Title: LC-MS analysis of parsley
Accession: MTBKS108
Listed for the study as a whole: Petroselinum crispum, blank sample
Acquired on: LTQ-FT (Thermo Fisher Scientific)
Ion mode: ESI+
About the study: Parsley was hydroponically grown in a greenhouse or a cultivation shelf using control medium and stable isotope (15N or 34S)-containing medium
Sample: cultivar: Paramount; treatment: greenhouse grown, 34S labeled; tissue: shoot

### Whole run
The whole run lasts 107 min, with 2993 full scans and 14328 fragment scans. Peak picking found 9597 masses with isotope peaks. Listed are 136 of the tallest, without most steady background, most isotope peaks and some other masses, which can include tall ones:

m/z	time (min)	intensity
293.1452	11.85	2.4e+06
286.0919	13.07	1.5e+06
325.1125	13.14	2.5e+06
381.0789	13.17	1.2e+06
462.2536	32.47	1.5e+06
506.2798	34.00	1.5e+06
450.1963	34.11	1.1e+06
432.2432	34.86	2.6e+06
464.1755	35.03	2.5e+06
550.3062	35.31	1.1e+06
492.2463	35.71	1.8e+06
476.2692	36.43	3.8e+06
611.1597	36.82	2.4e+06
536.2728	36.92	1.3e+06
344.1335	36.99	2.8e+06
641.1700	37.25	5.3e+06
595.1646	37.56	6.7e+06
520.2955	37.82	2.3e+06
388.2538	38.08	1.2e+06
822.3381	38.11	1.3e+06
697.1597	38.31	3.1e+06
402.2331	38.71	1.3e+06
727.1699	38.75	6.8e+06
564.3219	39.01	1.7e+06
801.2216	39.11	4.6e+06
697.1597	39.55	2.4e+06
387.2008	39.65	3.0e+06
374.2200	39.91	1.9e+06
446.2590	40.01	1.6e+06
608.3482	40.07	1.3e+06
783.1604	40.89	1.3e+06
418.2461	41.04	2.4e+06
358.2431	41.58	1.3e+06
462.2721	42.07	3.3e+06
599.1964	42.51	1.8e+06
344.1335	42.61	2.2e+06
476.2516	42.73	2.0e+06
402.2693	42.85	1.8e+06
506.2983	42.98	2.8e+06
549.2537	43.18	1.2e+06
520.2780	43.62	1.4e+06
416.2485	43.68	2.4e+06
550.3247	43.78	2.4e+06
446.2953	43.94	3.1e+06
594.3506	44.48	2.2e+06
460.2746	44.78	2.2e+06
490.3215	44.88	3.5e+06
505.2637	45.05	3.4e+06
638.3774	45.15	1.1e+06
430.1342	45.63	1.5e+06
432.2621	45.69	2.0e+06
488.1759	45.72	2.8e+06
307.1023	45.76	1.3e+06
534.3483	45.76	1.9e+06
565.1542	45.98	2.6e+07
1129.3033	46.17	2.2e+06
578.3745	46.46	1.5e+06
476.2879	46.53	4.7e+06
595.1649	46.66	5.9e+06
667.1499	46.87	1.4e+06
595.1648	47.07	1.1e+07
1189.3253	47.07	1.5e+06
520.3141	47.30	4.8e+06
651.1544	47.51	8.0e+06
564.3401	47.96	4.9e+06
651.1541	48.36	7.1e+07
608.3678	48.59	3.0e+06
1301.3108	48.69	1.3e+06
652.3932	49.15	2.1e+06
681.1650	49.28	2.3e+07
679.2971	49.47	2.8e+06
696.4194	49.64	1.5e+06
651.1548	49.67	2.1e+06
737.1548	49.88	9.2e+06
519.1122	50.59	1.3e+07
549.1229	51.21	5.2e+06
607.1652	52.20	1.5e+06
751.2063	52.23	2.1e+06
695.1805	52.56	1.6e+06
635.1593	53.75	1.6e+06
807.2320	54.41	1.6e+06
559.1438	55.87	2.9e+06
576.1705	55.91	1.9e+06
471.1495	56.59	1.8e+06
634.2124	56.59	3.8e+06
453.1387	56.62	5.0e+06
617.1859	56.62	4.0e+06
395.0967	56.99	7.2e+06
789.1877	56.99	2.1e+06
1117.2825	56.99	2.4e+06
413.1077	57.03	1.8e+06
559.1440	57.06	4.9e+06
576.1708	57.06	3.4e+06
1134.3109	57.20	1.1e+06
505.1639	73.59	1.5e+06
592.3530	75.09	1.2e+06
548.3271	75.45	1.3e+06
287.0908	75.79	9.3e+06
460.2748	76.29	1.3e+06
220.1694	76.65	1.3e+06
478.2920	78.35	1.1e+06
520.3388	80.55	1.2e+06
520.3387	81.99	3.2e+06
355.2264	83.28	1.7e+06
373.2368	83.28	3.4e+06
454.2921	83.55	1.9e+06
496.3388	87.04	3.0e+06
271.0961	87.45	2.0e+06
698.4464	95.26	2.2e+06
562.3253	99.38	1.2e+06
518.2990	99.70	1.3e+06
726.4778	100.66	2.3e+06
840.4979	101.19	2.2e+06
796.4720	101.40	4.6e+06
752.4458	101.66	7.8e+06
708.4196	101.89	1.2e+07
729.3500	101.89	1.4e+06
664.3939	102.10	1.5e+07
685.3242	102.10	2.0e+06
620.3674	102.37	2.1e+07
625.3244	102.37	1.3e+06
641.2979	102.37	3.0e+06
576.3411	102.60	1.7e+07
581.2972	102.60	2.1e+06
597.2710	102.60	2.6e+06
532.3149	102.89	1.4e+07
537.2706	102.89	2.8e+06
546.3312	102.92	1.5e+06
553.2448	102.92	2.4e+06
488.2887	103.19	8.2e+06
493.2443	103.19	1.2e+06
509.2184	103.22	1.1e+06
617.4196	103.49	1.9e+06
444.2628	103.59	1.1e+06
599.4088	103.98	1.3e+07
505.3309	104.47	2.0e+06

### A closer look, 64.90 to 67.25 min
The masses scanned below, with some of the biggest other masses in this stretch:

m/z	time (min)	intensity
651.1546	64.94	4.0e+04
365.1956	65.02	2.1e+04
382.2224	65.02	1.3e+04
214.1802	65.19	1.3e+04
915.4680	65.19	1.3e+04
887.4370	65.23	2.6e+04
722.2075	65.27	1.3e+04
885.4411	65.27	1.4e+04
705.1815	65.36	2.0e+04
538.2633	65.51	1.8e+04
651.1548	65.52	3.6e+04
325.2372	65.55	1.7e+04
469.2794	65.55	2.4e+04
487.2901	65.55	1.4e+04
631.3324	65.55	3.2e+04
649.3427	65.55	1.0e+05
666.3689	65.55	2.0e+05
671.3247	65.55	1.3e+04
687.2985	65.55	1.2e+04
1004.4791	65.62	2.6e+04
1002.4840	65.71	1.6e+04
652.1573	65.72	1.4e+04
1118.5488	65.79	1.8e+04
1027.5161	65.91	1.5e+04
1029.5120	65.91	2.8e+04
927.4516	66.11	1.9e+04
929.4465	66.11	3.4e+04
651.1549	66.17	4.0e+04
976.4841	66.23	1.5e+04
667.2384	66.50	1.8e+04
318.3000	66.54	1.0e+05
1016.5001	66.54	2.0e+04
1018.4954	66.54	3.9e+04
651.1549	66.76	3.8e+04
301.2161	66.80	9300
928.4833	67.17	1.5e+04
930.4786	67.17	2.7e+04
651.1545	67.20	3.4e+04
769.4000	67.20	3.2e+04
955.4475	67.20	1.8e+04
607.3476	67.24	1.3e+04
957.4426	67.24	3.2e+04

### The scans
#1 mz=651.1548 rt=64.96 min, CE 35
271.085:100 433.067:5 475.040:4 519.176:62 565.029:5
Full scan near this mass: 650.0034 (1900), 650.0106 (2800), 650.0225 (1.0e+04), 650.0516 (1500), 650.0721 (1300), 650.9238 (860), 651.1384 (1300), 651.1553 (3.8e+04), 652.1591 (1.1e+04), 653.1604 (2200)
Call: Ion formula C29H31O17+; adduct and structure open. A better scan would help confirm this. Some main peaks are unassigned, so the spectrum may be mixed.

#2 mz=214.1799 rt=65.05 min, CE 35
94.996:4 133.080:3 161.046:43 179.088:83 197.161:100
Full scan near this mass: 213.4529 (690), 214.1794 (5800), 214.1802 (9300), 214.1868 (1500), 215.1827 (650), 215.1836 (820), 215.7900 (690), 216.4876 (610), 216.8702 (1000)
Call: Ion formula C12H24NO2+; adduct and structure open. A better scan would help confirm this. Some main peaks are unassigned, so the spectrum may be mixed.

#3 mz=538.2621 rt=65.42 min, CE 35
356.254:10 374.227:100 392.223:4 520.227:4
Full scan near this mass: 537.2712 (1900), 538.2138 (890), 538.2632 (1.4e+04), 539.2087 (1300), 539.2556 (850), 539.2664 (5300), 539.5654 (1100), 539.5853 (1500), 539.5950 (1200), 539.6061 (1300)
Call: Tentative formulas, best first: C31H40NO5S+ 0.10.

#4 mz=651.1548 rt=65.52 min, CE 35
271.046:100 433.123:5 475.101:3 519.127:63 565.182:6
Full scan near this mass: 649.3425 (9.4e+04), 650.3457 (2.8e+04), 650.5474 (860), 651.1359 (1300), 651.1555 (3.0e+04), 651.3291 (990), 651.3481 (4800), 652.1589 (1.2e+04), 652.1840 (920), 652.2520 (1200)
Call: Ion formula C29H31O17+; adduct and structure open. A better scan would help confirm this.

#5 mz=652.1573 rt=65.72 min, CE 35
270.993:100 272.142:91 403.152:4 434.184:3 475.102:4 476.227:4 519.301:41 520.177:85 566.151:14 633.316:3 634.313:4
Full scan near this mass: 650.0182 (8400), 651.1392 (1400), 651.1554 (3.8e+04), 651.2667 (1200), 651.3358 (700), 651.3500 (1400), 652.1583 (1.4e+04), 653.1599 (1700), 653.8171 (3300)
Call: Best ion formula, uncertain: C29H31O17+. The selected precursor is its M+1 isotope peak. (p = 0.71)

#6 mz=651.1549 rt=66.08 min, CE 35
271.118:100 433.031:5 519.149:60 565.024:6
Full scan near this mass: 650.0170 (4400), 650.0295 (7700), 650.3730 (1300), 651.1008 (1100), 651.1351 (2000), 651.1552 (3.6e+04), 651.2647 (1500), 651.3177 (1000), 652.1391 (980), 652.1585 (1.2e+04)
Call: C29H31O17+; most likely C29H30O17 as [M+H]+. No structure assigned. A better scan would help confirm this. (p = 0.77).
Annotated peaks: m/z 271.118 C13H19O6+; m/z 519.149 C25H27O12+

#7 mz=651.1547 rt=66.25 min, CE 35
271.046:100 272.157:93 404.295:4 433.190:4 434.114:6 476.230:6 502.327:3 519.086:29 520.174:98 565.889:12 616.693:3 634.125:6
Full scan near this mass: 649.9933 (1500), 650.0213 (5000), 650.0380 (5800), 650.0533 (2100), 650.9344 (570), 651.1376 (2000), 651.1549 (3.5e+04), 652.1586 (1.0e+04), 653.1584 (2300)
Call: Ion formula C29H31O17+; adduct and structure open. A better scan would help confirm this. (p = 0.98).
Annotated peaks: m/z 271.046 C11H11O8+; m/z 272.157 C21H20+•

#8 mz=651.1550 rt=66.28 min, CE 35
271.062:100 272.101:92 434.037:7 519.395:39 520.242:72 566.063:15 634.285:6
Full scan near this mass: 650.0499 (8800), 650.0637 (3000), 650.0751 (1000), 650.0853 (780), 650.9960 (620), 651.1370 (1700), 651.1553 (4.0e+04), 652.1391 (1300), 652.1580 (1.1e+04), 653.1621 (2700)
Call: Ion formula C29H31O17+; adduct and structure open. A better scan would help confirm this. Some main peaks are unassigned, so the spectrum may be mixed.

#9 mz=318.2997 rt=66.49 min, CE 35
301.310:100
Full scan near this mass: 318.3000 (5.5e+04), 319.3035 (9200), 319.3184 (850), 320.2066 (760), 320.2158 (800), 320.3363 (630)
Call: Best ion formula, uncertain: C18H40NO3+. Some main peaks are unassigned, so the spectrum may be mixed.

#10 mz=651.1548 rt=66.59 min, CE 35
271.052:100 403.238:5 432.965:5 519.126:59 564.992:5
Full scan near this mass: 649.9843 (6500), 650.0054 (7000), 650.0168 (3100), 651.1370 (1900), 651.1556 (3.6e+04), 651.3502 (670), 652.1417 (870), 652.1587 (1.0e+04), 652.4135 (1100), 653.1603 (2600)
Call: Ion formula C29H31O17+; adduct and structure open. A better scan would help confirm this.

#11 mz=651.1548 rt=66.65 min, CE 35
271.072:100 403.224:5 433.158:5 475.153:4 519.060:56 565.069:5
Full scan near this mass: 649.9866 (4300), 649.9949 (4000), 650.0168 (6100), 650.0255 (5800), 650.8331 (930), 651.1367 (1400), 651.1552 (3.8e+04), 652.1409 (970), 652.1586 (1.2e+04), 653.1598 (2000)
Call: Ion formula C29H31O17+; adduct and structure open. A better scan would help confirm this. Some main peaks are unassigned, so the spectrum may be mixed.

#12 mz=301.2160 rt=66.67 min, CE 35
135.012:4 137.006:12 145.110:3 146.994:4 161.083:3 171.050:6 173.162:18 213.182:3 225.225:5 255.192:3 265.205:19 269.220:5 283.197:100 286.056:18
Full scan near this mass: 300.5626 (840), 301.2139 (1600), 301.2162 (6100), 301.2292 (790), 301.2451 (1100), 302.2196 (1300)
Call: Best ion formula, uncertain: C20H29O2+. A better scan would help confirm this. Some main peaks are unassigned, so the spectrum may be mixed.

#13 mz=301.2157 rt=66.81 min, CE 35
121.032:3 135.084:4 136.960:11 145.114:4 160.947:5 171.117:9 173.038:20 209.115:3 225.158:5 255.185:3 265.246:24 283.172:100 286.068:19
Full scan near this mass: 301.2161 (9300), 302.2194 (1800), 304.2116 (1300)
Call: Best ion formula, uncertain: C20H29O2+. A better scan would help confirm this. Some main peaks are unassigned, so the spectrum may be mixed.

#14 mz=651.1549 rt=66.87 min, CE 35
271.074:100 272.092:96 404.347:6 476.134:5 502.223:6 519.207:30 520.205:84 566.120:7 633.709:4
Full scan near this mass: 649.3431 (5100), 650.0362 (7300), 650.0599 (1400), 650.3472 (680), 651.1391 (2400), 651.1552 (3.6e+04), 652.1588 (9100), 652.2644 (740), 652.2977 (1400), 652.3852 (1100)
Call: Ion formula C29H31O17+; adduct and structure open. A better scan would help confirm this. Some main peaks are unassigned, so the spectrum may be mixed.

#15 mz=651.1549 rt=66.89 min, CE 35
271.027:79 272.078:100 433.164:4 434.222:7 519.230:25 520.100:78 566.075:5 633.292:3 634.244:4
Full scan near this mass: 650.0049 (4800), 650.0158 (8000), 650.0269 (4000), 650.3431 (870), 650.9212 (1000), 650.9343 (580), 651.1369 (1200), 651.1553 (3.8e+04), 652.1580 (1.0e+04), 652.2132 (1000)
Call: Ion formula C29H31O17+; adduct and structure open. A better scan would help confirm this. Some main peaks are unassigned, so the spectrum may be mixed.

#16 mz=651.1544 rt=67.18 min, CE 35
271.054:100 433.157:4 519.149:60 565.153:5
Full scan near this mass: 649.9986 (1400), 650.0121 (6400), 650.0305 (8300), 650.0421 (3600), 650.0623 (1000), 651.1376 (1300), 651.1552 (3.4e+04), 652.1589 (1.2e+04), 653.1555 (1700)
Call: Ion formula C29H31O17+; adduct and structure open. A better scan would help confirm this. (p = 0.98).
Annotated peaks: m/z 519.149 C25H27O12+

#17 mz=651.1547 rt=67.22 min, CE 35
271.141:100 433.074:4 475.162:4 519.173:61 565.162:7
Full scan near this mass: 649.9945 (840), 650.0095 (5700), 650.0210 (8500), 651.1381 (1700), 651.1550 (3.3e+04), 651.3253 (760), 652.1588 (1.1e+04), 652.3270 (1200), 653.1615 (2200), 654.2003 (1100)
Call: Ion formula C29H31O17+; adduct and structure open. A better scan would help confirm this.

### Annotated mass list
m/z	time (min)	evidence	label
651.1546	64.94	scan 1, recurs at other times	probably C29H31O17+ (the spectrum may be mixed) (perhaps background, or a peak's tail)
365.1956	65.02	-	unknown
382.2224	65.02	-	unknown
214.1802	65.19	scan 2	probably C12H24NO2+ (the spectrum may be mixed)
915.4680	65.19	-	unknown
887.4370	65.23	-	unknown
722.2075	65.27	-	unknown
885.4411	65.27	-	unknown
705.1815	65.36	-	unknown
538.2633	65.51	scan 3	unknown
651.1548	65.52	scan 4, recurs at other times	probably C29H31O17+ (perhaps background, or a peak's tail)
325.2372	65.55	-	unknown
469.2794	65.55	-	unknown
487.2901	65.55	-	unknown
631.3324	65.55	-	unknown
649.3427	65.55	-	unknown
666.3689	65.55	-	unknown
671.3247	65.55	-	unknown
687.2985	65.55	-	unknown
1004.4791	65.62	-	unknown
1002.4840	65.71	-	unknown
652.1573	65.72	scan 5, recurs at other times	perhaps an isotope peak of C29H31O17+ (perhaps background, or a peak's tail)
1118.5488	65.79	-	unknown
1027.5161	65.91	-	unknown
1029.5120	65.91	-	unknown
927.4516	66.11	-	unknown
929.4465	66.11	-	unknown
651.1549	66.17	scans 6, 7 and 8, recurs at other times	probably C29H30O17 [M+H]+ (perhaps background, or a peak's tail)
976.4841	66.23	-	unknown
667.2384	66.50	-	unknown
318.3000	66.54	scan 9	tentatively C18H40NO3+ (the spectrum may be mixed)
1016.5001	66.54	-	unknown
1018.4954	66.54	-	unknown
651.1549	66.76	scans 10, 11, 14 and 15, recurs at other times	probably C29H31O17+ (perhaps background, or a peak's tail)
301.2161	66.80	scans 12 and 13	tentatively C20H29O2+ (the spectrum may be mixed)
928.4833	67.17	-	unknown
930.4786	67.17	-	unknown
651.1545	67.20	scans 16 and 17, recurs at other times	probably C29H31O17+ (perhaps background, or a peak's tail)
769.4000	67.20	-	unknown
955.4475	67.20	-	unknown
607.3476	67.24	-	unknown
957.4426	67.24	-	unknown